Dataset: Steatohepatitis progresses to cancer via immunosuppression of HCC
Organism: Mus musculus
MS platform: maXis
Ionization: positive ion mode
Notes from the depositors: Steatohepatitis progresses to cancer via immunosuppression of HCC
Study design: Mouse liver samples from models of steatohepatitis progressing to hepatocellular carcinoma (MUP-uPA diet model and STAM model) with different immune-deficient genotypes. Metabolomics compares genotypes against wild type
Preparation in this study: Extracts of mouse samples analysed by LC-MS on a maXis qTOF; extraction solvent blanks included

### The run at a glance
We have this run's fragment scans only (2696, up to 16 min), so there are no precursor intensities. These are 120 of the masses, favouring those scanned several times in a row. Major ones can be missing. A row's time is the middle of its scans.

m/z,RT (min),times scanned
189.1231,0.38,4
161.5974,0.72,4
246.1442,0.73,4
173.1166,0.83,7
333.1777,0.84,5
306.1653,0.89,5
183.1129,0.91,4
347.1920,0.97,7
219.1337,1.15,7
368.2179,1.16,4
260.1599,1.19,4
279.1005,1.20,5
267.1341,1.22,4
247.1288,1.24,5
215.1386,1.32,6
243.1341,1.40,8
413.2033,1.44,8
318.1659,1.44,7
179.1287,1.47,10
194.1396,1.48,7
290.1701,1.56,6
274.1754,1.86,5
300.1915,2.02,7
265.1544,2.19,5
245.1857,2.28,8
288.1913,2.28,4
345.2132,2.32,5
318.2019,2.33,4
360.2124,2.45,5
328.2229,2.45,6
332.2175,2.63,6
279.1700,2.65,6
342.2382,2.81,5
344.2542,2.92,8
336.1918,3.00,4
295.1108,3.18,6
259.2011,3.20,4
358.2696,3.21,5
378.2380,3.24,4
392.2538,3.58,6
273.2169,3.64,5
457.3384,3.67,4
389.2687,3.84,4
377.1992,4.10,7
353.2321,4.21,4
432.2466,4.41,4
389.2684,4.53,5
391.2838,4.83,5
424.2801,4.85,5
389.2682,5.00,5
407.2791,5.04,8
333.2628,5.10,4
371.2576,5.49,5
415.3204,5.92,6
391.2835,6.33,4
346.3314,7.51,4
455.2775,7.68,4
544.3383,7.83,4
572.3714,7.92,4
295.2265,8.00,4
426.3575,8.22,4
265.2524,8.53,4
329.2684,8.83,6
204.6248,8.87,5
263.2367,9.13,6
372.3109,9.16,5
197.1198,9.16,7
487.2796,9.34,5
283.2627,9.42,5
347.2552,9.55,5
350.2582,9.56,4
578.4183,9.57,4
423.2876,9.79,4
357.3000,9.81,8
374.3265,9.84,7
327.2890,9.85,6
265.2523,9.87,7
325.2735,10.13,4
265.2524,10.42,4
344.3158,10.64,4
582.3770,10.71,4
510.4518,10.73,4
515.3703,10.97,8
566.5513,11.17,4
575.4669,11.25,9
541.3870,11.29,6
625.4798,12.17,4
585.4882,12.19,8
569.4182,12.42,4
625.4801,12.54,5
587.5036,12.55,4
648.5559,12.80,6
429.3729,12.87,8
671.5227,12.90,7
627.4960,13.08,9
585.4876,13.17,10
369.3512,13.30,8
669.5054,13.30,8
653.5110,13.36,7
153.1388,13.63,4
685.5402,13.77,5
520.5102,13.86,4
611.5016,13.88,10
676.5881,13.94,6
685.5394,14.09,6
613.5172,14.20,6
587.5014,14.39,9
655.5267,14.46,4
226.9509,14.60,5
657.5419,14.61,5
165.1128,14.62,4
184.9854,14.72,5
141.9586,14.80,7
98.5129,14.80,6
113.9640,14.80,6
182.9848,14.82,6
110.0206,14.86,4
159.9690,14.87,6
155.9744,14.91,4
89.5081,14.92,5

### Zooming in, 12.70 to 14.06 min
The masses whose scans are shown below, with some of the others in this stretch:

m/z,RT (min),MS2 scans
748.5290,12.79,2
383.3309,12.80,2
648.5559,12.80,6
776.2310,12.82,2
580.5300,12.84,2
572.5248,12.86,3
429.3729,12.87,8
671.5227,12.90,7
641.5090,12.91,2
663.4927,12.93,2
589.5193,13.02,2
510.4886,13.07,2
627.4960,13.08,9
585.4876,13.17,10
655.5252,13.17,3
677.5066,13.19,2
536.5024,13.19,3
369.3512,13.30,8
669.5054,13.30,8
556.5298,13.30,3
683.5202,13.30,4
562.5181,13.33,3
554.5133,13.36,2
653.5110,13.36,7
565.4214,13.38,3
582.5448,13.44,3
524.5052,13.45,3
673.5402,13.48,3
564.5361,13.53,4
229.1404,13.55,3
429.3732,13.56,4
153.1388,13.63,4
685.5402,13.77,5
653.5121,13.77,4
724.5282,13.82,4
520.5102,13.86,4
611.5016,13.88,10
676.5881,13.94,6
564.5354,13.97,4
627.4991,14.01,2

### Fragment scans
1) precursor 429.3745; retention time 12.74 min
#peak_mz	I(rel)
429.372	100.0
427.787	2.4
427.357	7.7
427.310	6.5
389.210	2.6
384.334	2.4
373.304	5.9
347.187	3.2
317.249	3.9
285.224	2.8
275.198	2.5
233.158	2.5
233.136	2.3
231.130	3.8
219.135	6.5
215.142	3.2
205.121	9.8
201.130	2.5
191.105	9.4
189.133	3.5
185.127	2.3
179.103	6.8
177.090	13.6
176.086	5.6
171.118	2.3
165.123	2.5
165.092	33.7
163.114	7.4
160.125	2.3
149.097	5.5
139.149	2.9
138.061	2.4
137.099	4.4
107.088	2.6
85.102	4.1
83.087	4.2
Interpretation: Ion formula C29H49O2+; adduct and structure open. This scan alone may not settle the call.

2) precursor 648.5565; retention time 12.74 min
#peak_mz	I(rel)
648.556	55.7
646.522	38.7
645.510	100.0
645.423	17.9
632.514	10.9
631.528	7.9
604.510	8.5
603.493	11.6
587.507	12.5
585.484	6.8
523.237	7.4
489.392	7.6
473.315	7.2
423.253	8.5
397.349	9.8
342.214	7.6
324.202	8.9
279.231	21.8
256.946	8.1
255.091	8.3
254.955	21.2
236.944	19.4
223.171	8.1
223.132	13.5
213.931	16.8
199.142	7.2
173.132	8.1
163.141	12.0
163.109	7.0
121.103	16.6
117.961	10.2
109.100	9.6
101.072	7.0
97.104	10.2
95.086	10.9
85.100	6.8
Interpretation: Ion formula probably C40H74NO5+. Much of the strong signal is not assigned to this ion.

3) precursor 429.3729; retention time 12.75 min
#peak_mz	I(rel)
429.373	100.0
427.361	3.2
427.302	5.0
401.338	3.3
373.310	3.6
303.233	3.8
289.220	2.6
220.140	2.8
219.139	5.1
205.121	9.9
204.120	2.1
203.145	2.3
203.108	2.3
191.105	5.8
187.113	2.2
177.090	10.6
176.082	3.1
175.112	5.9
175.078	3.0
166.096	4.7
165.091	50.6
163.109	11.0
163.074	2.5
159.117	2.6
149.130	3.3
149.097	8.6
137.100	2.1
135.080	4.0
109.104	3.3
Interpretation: Ion formula C29H49O2+; adduct and structure open. This scan alone may not settle the call.
Peaks:
  429.373 C29H49O2+ (precursor)
  373.310 C25H41O2+ (C4H8 lost)
  303.233 C20H31O2+
  219.139 C14H19O2+
  177.090 C11H13O2+
  175.112 C12H15O+
  165.091 C10H13O2+
  159.117 C12H15+
  135.080 C9H11O+

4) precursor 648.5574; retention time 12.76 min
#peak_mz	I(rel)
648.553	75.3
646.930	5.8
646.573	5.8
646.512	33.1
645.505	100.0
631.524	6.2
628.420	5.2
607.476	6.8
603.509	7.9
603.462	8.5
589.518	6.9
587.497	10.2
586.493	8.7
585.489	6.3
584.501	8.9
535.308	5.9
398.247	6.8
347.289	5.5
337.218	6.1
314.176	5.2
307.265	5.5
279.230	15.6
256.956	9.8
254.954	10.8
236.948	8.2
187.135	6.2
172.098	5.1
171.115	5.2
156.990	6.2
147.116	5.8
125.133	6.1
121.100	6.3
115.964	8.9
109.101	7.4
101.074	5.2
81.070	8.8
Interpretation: Low-mass fragments fit 172.098 C8H14NO3+, 147.116 C11H15+, 125.133 C9H17+, 109.101 C8H13+, 81.070 C6H9+.

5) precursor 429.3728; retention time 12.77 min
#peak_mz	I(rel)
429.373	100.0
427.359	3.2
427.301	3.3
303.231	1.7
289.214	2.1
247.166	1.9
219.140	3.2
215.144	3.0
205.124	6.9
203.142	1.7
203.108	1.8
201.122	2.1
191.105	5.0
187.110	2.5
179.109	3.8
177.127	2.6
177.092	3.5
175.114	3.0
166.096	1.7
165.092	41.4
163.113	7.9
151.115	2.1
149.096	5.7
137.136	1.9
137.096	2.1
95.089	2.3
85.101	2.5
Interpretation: Ion formula C29H49O2+; adduct and structure open. This scan alone may not settle the call.
Peaks:
  429.373 C29H49O2+ (precursor)
  303.231 C20H31O2+
  177.127 C12H17O+
  177.092 C11H13O2+
  165.092 C10H13O2+
  149.096 C10H13O+
  137.096 C9H13O+
  85.101 C6H13+

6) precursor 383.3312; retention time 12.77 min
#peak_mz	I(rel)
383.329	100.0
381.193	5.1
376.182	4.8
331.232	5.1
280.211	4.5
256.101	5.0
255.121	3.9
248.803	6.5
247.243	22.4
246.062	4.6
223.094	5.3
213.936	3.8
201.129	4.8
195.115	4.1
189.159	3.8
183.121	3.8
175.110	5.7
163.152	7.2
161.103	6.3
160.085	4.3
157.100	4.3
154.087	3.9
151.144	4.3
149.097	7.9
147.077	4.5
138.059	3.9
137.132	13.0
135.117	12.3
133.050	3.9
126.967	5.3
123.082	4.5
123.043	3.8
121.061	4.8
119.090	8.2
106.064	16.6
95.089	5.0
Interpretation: Ion formula probably C27H43O+. This scan alone may not settle the call.

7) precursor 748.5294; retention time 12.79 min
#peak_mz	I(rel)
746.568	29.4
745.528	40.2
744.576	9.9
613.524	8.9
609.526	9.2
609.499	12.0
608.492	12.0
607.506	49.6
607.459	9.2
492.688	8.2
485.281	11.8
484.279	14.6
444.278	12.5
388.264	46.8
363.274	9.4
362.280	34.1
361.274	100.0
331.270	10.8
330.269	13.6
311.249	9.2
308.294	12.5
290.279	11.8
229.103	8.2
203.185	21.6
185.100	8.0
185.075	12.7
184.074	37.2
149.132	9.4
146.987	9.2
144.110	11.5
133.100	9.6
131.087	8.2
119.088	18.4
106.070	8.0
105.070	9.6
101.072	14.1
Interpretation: Ion formula probably C43H75NO7P+.

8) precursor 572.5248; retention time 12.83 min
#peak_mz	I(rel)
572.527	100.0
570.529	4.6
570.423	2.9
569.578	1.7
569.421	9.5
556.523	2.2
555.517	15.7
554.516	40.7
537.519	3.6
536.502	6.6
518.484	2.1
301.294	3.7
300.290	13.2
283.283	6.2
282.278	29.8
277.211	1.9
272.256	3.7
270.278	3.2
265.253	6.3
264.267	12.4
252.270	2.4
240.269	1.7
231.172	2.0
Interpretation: Likely formula C34H69NO5 ([M+H]+, ion C34H70NO5+).

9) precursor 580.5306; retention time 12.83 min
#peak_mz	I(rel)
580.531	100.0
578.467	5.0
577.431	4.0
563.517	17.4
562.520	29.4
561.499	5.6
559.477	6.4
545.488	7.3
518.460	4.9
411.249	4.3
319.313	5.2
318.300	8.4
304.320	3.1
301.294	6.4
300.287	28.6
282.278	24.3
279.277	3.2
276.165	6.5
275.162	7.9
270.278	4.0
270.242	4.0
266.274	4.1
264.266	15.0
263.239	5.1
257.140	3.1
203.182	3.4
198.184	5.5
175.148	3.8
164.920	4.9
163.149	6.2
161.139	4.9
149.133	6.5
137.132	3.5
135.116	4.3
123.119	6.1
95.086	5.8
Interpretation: Probably Cer 36:2;O3, C36H69NO4, as [M+H]+.

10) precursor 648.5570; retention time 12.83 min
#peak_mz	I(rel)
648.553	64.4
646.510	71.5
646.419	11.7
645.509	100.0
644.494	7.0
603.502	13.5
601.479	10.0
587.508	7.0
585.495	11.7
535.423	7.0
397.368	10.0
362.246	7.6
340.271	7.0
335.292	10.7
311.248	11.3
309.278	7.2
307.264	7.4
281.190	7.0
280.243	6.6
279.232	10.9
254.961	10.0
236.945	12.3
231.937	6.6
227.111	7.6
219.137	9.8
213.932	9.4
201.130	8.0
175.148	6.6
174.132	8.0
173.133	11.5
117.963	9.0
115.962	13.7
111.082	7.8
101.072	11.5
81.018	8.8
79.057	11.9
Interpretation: Mass differences fit C2H7N to 603.502. Low-mass fragments fit 173.133 C13H17+.

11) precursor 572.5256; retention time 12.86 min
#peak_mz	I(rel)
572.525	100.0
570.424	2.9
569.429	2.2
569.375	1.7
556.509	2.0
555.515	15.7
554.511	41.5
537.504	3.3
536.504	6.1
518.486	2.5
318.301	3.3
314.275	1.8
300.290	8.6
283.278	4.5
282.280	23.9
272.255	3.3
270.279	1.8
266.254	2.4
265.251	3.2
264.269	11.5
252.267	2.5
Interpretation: Ion formula C34H70NO5+; adduct and structure open. This scan alone may not settle the call.

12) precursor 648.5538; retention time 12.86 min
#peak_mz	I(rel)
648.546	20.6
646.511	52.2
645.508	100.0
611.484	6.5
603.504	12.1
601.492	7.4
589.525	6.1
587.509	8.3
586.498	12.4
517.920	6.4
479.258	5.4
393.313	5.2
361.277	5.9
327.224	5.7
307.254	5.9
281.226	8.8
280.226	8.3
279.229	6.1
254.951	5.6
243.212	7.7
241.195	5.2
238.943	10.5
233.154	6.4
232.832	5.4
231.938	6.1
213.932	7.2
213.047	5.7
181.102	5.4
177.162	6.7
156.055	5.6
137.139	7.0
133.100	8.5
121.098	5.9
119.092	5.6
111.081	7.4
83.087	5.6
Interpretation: Low-mass fragments fit 121.098 C4H13N2O2+, 111.081 C7H11O+.

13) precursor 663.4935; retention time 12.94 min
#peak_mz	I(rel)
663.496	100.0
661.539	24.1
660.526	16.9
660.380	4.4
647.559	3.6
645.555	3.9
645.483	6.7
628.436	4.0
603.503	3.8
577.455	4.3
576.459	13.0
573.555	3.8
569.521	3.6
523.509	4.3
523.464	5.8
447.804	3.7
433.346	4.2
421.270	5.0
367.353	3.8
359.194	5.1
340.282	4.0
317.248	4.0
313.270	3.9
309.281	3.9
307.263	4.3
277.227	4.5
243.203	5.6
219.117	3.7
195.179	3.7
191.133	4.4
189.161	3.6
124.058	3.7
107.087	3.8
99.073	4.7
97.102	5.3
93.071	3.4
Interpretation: Ion formula probably C36H72O8P+. This scan alone may not settle the call.

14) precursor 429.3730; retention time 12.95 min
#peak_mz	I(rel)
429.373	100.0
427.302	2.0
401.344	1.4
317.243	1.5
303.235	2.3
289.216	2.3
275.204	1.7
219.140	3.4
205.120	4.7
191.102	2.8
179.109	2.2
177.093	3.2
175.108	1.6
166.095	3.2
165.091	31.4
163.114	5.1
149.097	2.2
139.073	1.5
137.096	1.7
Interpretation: Ion formula C29H49O2+; adduct and structure open. This scan alone may not settle the call.
Peaks:
  429.373 C29H49O2+ (precursor)
  289.216 C19H29O2+
  165.091 C10H13O2+
  149.097 C10H13O+
  137.096 C9H13O+

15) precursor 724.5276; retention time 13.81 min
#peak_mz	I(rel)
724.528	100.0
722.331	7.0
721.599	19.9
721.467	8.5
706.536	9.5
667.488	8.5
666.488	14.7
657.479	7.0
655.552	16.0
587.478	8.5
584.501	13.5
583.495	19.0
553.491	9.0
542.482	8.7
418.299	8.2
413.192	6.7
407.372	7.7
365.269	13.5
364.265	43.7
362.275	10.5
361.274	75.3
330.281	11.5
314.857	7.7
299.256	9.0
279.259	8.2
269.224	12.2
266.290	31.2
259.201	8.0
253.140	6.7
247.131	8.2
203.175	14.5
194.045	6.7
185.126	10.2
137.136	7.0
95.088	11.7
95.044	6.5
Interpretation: Ion formula C41H75NO7P+; adduct and structure open.

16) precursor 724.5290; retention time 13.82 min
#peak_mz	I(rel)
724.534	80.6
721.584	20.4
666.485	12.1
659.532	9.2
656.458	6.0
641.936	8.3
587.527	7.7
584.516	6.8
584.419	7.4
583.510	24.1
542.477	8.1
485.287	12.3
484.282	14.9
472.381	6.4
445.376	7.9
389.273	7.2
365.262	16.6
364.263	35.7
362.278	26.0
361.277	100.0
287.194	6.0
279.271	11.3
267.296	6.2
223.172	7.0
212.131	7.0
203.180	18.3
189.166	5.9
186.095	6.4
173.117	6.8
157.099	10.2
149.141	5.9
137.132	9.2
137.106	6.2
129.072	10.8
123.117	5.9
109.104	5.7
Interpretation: Mass differences fit C2H8NO4P to 583.510. Low-mass fragments fit 173.117 C9H17O3+, 137.132 C10H17+, 123.117 C9H15+. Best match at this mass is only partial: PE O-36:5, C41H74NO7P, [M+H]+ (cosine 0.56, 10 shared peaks). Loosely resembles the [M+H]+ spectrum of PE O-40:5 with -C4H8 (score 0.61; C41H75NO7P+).

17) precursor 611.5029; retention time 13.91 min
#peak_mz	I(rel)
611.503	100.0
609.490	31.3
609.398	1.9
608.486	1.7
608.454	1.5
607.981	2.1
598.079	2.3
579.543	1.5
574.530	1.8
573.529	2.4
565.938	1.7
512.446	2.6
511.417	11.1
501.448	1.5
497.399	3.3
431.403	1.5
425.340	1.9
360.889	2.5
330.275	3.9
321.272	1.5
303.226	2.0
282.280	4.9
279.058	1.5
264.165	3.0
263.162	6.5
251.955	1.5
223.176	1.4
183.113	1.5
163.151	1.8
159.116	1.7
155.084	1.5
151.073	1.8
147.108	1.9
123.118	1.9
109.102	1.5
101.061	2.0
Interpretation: Ion formula probably C40H67O4+.

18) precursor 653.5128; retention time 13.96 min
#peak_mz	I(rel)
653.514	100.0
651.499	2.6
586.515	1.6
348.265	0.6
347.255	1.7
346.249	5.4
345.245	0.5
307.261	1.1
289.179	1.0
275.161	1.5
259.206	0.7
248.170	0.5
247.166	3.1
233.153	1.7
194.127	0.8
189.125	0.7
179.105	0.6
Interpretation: Ion formula probably C40H70NaO5+. Another ion of the same compound would help confirm this.
Peaks:
  653.514 C40H70NaO5+ (precursor)
  347.255 C20H36NaO3+
  307.261 C18H36NaO2+
  289.179 C18H25O3+
  275.161 C15H24NaO3+
  259.206 C18H27O+
  247.166 C14H24NaO2+
  189.125 C11H18NaO+
  179.105 C9H16NaO2+

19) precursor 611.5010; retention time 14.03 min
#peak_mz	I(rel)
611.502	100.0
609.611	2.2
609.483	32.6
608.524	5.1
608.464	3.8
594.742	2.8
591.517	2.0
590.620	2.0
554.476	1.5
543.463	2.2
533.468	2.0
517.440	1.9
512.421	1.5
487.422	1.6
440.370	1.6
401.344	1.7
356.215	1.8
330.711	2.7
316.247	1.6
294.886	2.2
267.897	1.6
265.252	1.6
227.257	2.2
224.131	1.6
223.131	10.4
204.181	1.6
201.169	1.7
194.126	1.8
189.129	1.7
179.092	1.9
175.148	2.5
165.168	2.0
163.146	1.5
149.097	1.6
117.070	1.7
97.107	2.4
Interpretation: Ion formula probably C38H68NaO4+.

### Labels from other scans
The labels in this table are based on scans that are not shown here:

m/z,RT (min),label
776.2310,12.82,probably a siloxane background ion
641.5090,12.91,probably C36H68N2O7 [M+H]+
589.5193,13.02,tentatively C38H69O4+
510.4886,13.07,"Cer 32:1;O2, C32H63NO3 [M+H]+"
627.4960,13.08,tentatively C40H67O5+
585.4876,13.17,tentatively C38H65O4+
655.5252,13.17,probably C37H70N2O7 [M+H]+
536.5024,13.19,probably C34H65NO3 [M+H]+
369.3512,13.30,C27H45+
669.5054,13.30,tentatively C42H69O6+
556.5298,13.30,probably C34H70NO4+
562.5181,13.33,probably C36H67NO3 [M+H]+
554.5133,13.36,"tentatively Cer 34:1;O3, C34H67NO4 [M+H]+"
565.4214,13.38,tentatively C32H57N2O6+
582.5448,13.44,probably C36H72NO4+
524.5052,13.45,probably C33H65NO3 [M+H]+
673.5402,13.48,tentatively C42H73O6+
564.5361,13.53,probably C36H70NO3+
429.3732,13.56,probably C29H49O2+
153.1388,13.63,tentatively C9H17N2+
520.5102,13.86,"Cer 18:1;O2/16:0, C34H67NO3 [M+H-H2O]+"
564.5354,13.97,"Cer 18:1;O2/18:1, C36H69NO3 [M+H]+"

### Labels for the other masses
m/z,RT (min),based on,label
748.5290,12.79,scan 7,tentatively C43H75NO7P+
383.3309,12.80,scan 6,tentatively C27H43O+
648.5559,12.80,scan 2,tentatively C40H74NO5+ (the spectrum may be mixed)
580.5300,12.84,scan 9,"likely Cer 36:2;O3, C36H69NO4 [M+H]+"
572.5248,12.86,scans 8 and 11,probably C34H69NO5 [M+H]+
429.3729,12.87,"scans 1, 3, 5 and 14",probably C29H49O2+
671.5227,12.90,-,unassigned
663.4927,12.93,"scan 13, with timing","tentatively C36H72O8P+, though it may just be [M+Na]+ of the molecule that gives 641.5090 (C36H68N2O7)"
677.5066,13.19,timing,probably [M+Na]+ of the molecule that gives 655.5252 (C37H70N2O7)
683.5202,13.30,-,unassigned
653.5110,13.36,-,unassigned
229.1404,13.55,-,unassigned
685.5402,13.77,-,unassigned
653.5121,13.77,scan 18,tentatively C40H70NaO5+
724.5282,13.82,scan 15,probably C41H75NO7P+
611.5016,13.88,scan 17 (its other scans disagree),tentatively C40H67O4+
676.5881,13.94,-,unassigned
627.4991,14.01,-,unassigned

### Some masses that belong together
- At 13.17 min, 2 masses probably come from one molecule, C37H70N2O7: 655.5252 [M+H]+ and 677.5066 [M+Na]+.